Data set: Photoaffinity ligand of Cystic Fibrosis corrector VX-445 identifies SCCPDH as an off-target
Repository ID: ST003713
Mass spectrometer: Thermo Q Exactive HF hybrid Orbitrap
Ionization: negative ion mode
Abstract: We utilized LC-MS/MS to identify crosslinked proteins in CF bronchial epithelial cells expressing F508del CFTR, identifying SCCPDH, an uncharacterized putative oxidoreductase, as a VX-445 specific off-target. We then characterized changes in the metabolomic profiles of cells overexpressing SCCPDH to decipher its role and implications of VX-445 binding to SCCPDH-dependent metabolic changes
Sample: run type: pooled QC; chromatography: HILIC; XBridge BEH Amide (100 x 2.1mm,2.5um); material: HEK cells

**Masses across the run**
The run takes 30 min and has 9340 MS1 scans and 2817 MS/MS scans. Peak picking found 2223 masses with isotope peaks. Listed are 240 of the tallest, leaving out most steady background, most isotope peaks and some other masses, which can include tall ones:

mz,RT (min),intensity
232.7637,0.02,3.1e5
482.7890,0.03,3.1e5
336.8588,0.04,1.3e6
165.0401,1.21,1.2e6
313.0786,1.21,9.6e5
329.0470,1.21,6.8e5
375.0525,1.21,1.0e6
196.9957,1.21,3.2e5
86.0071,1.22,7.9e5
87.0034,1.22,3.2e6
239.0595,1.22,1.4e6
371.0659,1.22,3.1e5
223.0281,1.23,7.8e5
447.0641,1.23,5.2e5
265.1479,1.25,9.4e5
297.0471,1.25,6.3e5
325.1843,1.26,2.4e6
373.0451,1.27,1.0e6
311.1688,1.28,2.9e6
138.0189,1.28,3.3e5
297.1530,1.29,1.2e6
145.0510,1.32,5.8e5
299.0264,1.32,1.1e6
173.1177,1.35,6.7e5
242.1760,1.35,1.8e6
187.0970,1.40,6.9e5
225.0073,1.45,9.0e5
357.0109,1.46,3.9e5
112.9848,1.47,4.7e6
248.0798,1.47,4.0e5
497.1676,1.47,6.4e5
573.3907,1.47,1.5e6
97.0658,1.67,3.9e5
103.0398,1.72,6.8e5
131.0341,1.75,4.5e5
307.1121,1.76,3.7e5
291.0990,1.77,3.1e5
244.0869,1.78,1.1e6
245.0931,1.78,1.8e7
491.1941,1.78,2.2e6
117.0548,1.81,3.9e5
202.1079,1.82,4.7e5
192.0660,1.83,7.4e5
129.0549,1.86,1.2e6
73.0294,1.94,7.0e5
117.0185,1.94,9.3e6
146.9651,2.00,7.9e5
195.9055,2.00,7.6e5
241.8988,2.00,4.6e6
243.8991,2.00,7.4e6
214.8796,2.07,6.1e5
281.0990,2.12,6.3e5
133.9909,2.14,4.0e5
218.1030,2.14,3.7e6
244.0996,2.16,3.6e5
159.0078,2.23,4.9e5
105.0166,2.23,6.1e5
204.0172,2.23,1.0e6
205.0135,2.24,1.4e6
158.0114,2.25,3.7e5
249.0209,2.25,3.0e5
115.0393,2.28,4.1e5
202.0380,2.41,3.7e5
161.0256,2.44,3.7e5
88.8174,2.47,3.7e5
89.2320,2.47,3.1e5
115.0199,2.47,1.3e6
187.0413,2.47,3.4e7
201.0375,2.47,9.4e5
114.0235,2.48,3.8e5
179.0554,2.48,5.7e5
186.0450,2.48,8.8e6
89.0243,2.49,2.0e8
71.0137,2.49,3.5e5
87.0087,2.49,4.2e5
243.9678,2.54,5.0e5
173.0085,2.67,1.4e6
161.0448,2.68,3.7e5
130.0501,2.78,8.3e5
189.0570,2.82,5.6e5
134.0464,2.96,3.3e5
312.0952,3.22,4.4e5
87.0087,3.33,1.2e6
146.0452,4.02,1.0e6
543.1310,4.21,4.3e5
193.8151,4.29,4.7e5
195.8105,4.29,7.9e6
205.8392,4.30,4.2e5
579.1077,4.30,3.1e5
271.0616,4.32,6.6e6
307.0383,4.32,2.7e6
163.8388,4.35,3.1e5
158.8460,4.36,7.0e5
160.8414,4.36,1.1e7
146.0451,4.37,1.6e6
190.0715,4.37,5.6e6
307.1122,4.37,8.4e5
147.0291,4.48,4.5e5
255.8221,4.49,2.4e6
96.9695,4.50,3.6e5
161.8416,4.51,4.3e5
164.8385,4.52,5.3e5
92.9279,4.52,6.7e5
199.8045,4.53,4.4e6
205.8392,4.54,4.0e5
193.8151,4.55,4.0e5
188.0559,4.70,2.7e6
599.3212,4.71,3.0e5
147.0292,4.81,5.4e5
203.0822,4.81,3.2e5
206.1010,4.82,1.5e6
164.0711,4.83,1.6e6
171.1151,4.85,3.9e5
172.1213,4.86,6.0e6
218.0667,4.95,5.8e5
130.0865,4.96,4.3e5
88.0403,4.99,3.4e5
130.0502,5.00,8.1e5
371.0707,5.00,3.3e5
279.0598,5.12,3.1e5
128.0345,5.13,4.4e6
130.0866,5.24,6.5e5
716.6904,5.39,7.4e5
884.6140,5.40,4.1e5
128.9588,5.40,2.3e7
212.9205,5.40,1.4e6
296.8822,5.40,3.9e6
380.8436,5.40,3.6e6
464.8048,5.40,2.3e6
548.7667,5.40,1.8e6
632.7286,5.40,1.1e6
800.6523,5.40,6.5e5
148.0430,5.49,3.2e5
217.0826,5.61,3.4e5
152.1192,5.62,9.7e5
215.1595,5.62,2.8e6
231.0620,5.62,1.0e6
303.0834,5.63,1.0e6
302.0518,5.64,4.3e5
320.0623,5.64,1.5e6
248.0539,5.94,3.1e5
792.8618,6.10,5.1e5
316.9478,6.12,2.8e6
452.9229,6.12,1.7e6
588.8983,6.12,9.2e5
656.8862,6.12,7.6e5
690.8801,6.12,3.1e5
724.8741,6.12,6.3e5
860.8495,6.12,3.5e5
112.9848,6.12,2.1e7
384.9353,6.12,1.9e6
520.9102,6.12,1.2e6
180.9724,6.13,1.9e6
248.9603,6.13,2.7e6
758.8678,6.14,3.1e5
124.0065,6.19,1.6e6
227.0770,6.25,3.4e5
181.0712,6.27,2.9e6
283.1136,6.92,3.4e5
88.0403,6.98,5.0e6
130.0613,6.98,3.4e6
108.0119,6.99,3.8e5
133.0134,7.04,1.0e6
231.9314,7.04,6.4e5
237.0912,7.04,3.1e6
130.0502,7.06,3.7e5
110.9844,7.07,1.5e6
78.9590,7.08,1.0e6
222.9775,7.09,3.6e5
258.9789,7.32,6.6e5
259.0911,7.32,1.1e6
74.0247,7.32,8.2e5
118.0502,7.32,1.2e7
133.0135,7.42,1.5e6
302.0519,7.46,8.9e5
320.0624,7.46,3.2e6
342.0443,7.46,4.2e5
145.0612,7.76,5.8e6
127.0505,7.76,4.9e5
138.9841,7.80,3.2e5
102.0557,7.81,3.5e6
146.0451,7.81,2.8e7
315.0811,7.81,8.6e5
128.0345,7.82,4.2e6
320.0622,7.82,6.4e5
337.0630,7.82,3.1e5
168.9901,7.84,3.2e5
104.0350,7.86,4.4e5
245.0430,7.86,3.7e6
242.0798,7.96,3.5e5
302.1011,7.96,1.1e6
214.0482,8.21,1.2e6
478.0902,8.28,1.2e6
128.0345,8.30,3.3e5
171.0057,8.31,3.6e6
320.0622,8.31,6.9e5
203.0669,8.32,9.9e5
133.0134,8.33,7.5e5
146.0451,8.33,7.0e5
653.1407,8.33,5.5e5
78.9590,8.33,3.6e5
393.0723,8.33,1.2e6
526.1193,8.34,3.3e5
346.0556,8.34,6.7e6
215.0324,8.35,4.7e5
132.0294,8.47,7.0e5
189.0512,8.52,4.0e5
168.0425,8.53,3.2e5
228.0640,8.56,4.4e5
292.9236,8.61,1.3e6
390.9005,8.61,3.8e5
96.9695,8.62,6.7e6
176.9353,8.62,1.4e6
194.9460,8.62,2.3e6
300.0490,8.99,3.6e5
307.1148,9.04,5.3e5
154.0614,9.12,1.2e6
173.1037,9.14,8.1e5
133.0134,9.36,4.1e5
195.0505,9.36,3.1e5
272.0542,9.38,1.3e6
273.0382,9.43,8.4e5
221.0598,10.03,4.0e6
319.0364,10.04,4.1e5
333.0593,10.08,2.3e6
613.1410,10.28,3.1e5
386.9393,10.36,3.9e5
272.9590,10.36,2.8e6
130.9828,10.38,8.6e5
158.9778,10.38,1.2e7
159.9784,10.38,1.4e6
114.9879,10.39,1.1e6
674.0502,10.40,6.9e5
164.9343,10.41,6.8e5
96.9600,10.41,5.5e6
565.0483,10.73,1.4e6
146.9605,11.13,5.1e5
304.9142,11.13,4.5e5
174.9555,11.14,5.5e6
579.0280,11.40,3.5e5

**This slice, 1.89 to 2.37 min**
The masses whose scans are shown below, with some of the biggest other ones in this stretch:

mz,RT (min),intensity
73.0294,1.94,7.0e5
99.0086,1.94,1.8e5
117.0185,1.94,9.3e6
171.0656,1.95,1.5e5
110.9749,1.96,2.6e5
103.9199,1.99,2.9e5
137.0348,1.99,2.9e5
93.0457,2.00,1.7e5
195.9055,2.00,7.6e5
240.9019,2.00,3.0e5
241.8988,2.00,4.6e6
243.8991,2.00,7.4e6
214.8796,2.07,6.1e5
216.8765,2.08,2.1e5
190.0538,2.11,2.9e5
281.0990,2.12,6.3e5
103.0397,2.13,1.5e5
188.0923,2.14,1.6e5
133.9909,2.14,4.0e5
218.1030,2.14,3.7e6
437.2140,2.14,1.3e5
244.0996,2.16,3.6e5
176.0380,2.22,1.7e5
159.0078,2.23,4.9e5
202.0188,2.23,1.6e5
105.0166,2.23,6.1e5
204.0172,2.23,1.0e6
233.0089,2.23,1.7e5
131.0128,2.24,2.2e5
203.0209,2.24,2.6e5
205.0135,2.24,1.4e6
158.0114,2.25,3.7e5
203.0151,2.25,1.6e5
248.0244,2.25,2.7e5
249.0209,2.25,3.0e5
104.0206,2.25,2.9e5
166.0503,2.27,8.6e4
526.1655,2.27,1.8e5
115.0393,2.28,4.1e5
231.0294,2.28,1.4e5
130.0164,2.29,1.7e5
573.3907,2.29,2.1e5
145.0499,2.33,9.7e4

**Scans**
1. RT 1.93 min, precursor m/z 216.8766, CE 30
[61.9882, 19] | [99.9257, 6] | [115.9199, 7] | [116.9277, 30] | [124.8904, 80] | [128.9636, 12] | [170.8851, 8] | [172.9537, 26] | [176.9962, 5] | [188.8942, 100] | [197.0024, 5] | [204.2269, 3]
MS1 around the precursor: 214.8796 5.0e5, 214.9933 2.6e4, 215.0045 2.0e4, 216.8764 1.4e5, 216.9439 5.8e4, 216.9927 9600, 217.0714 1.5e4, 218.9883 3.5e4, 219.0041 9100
Likely inorganic or metal-containing ion.

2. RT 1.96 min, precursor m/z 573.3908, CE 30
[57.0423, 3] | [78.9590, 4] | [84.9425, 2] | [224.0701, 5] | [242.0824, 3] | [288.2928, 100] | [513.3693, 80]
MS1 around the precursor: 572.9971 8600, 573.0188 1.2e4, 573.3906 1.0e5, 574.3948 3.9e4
Mass differences fit C2H4O2 to 513.3693. Formula candidates: C33H53N2O6- 0.33. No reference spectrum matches.

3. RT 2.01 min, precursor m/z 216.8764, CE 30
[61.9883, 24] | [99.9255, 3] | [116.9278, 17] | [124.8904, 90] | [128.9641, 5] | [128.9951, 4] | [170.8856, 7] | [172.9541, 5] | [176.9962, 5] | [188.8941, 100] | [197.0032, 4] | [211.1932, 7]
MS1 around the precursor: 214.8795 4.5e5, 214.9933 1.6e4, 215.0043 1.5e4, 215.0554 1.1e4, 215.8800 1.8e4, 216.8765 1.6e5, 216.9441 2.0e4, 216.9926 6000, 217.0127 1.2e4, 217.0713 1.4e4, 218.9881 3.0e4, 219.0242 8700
Likely inorganic or metal-containing ion.

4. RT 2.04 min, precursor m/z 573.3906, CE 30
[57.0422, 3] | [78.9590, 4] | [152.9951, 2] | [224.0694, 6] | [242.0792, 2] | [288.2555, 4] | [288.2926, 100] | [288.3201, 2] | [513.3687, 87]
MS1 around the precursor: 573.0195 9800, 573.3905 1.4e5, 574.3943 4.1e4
Mass differences fit C2H4O2 to 513.3687. Formula candidates: C31H58O7P- 0.75; C33H53N2O6- 0.22. Top candidate: [M-H]- of C31H59O7P. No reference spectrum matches.

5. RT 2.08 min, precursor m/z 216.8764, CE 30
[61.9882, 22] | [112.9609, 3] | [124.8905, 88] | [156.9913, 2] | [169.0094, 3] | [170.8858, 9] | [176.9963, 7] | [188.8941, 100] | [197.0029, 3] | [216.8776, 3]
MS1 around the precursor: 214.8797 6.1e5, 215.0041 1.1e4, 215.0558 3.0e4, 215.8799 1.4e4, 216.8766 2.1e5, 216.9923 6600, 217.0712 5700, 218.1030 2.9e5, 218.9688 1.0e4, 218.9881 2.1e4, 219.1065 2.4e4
Likely inorganic or metal-containing ion.

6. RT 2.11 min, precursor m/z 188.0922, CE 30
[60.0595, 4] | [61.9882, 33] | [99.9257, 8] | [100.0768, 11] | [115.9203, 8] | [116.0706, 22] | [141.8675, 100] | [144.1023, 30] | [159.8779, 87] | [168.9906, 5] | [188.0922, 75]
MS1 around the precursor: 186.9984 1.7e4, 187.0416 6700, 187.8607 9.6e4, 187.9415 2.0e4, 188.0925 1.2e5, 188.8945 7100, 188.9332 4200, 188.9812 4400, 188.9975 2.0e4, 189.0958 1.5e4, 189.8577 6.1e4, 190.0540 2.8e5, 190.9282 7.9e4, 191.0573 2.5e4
Composition C8H14NO4-; not identified further. Much of the strong signal is not assigned to this ion.

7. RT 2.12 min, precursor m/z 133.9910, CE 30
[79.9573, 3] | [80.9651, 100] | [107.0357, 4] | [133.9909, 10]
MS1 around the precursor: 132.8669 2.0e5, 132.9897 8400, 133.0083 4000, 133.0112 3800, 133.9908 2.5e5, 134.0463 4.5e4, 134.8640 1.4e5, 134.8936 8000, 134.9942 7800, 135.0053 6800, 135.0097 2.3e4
[M-H]- of C3H5NO3S, probably 2-cyanoethanesulfonic acid, N#CCCS(=O)(=O)O.
Fragment ions:
  80.9651 = HO3S- (loss of C3H3N)
  133.9909 = C3H4NO3S- precursor
Structure candidates for C3H5NO3S [M-H]-, most likely first:
  2-cyanoethanesulfonic acid, N#CCCS(=O)(=O)O 78%
  not listed 22%

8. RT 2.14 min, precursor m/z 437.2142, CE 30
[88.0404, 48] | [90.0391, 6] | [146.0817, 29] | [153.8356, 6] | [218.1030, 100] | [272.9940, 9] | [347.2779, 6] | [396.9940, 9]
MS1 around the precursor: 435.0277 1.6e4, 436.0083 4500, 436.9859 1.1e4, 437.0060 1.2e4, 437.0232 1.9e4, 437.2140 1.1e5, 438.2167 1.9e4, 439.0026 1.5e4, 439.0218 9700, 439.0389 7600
Composition C18H33N2O10-; not identified further.
Fragment ions:
  88.0404 = C3H6NO2-
  146.0817 = C6H12NO3-
  218.1030 = C9H16NO5-

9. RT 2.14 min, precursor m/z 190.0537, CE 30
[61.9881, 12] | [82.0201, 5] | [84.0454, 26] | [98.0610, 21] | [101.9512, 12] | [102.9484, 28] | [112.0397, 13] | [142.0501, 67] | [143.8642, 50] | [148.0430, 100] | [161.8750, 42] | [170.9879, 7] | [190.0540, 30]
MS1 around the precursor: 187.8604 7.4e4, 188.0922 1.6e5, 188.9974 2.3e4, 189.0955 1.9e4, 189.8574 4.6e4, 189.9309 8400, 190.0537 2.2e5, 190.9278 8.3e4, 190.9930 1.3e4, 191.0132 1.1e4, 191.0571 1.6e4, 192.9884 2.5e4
Composition C7H12NO3S-; not identified further.
Fragment ions:
  84.0454 = C4H6NO-
  98.0610 = C5H8NO- (loss of C2H4O2S)
  112.0397 = C5H6NO2- (loss of C2H6OS)
  142.0501 = C6H8NO3- (loss of CH4S)
  148.0430 = C5H10NO2S- (loss of C2H2O)
  190.0540 = C7H12NO3S- precursor

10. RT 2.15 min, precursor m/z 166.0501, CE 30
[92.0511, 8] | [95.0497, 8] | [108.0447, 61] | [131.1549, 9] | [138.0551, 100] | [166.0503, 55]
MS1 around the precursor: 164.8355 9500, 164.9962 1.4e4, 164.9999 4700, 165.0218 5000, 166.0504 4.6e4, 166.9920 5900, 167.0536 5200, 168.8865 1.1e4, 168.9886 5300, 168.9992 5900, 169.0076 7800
Likely formula C8H9NO3 ([M-H]-, ion C8H8NO3-).
Fragment ions:
  92.0511 = C6H6N- (loss of C2H2O3)
  95.0497 = C6H7O- (loss of C2HNO2)
  108.0447 = C6H6NO- (loss of C2H2O2)
  138.0551 = C7H8NO2- (loss of CO)
  166.0503 = C8H8NO3- precursor
Structure candidates for C8H9NO3 [M-H]-, most likely first:
  Pyridoxal, Cc1ncc(CO)c(C=O)c1O 44%
  Isopyridoxal, Cc1ncc(C=O)c(CO)c1O 12%
  not listed 44%

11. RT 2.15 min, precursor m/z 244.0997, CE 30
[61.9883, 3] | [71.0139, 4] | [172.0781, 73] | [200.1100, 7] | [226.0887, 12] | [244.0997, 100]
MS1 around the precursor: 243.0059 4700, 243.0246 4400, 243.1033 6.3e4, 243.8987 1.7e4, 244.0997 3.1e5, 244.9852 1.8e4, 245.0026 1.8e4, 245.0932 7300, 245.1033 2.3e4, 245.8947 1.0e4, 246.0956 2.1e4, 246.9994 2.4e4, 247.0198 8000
Mass differences fit H2O to 226.0887. Formula candidates: C11H18NO3S- 0.87. Top candidate: [M-H]- of C11H19NO3S. Under C11H18NO3S-: peaks explained: 226.0887 C11H16NO2S-, 200.1100 C10H18NOS-, 172.0781 C8H14NOS-, 71.0139 C3H3O2-. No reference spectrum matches.

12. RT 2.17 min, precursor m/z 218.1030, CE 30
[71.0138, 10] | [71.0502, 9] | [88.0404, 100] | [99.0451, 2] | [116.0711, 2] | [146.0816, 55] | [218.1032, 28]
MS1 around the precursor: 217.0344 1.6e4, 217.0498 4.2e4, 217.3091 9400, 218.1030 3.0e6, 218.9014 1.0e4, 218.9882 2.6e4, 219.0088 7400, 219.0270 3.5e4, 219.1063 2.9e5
pantothenic acid, C9H17NO5, [M-H]-, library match (level 2). SMILES N(CCC(=O)O)C(=O)C(O)C(C)(C)CO.
Fragment ions:
  71.0138 = C3H3O2-
  71.0502 = C4H7O-
  88.0404 = C3H6NO2-
  99.0451 = C5H7O2-
  116.0711 = C5H10NO2-
  146.0816 = C6H12NO3- (loss of C3H4O2)
  218.1032 = C9H16NO5- precursor

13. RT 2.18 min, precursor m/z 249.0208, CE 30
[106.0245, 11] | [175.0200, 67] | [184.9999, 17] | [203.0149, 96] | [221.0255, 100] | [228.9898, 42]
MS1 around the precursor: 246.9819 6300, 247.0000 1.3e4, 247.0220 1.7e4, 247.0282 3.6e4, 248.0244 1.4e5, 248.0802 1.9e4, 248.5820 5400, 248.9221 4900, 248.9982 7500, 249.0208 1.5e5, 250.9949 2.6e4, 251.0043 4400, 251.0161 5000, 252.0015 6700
Probably not a sample metabolite as such: calcium adduct ion, CaC8H14O4Cl-.

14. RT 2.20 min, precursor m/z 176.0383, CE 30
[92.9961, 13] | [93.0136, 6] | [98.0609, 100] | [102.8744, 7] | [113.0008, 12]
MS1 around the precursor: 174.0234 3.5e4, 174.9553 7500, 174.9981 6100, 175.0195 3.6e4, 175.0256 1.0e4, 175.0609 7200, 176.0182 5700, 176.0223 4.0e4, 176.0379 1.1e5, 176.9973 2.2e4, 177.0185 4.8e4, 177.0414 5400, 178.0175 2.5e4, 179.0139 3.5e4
Likely formula C6H11NO3S ([M-H]-, ion C6H10NO3S-).
Fragment ions:
  98.0609 = C5H8NO- (loss of CH2O2S)

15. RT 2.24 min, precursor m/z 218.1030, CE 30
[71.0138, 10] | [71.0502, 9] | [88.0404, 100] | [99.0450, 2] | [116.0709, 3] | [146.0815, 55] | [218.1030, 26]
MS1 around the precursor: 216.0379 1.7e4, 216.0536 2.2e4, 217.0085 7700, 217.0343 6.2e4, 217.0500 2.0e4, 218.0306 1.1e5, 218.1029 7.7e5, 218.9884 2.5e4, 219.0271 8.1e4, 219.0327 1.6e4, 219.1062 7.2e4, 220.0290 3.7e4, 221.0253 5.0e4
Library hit: pantothenic acid; C9H17NO5; [M-H]-; CC(C)(CO)C(O)C(=O)NCCC(=O)O.
Fragment ions:
  71.0138 = C3H3O2-
  71.0502 = C4H7O-
  88.0404 = C3H6NO2-
  99.0450 = C5H7O2-
  116.0709 = C5H10NO2-
  146.0815 = C6H12NO3- (loss of C3H4O2)
  218.1030 = C9H16NO5- precursor

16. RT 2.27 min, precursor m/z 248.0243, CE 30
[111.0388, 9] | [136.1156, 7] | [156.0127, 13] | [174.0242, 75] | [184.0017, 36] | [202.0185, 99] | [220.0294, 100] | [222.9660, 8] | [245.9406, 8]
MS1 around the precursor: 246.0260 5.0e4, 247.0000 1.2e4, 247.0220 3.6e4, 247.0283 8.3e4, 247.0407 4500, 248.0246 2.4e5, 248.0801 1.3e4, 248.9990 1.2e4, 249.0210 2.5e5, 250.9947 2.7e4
Mass differences fit CO to 220.0294, CH2O2 to 202.0185, C2H2O3 to 174.0242. Formula candidates: C8H10NO6S- 0.69. Under C8H10NO6S-: fragments: 220.0294 C7H10NO5S-, 202.0185 C7H8NO4S-, 174.0242 C6H8NO3S-, 156.0127 C6H6NO2S-. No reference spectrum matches.

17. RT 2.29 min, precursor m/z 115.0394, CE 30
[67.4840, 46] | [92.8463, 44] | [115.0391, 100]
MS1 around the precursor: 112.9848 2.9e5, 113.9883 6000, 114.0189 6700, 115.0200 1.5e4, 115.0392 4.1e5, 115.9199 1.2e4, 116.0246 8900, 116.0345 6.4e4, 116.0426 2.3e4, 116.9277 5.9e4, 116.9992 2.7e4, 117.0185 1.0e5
Ion formula probably C5H7O3-. A better scan would help confirm this.

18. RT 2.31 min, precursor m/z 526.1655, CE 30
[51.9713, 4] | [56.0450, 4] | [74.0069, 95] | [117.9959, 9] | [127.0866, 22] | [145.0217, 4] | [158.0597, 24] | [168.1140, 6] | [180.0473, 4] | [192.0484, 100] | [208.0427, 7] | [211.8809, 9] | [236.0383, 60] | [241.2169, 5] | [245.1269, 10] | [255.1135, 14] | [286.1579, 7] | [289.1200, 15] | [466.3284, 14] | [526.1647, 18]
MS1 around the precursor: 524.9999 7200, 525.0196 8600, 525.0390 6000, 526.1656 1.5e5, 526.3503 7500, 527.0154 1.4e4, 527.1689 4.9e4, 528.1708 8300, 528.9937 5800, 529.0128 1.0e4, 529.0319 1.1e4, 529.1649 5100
Likely formula C26H29N3O7S ([M-H]-, ion C26H28N3O7S-).
Fragment ions:
  74.0069 = C2H4NS-
  117.9959 = C3H4NO2S-
  127.0866 = C6H11N2O-
  158.0597 = C10H8NO-
  168.1140 = C8H14N3O-
  180.0473 = C9H10NOS-
  192.0484 = C10H10NOS-
  208.0427 = C10H10NO2S-
  236.0383 = C11H10NO3S-
  245.1269 = C14H17N2O2-
  255.1135 = C15H15N2O2-
  526.1647 = C26H28N3O7S- precursor

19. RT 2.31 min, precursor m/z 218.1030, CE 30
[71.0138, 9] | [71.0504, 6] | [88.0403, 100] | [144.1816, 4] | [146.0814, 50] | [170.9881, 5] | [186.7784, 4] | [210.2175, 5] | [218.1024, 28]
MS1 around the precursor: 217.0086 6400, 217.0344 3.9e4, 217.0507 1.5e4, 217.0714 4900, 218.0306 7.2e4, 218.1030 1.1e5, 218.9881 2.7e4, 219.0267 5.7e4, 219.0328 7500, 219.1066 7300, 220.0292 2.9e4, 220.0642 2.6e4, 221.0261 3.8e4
pantothenic acid, CC(C)(CO)C(O)C(=O)NCCC(=O)O; C9H17NO5, [M-H]-. No standard was run.
Fragment ions:
  71.0138 = C3H3O2-
  71.0504 = C4H7O-
  88.0403 = C3H6NO2-
  146.0814 = C6H12NO3- (loss of C3H4O2)
  218.1024 = C9H16NO5- precursor
Structure candidates for C9H17NO5 [M-H]-, most likely first:
  pantothenic acid, CC(C)(CO)C(O)C(=O)NCCC(=O)O 97%
  not listed 3%

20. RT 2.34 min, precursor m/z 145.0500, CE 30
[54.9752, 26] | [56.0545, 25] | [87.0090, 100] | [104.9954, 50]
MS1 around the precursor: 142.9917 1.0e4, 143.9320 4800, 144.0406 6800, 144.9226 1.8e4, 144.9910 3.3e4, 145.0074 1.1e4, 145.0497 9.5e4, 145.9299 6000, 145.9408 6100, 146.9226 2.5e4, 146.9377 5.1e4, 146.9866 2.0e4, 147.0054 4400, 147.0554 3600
Composition C6H9O4-; not identified further. Much of the strong signal is not assigned to this ion.

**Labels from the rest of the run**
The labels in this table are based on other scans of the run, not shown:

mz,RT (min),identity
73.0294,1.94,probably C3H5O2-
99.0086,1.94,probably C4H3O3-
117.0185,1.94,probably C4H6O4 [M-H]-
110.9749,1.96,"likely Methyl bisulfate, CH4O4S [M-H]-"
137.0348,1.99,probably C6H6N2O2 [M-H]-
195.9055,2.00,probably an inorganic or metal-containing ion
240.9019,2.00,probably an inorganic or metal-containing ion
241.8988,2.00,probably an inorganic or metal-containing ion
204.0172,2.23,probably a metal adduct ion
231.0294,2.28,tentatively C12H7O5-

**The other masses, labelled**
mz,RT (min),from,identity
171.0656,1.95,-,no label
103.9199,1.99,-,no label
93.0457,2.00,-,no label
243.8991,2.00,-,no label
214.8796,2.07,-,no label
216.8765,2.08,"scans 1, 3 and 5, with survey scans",probably an isotope peak of 214.8796
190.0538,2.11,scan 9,C7H12NO3S-
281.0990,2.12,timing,probably [M+NO3]- of the molecule that gives 218.1030 (putatively pantothenic acid)
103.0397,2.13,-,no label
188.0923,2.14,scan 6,probably C8H14NO4- (the spectrum may be mixed)
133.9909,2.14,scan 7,"likely 2-cyanoethanesulfonic acid, C3H5NO3S [M-H]-"
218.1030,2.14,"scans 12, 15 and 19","putatively pantothenic acid, C9H17NO5 [M-H]-"
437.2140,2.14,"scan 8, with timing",probably [2M-H]- of the molecule that gives 218.1030 (putatively pantothenic acid)
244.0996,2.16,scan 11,no label
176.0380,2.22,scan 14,probably C6H11NO3S [M-H]-
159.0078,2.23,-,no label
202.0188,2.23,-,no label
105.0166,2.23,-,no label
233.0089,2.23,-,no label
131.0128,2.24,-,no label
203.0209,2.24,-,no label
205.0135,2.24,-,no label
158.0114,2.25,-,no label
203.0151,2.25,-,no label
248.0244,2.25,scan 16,no label
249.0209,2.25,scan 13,probably a calcium adduct ion
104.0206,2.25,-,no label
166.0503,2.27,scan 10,probably C8H9NO3 [M-H]-
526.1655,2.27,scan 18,probably C26H29N3O7S [M-H]-
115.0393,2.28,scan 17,tentatively C5H7O3-
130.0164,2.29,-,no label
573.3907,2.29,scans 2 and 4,no label
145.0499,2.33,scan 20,probably C6H9O4- (the spectrum may be mixed)

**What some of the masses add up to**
- At 2.14 min, 3 masses probably come from one molecule, putatively pantothenic acid (C9H17NO5): 218.1030 [M-H]-, 281.0990 [M+NO3]- and 437.2140 [2M-H]-.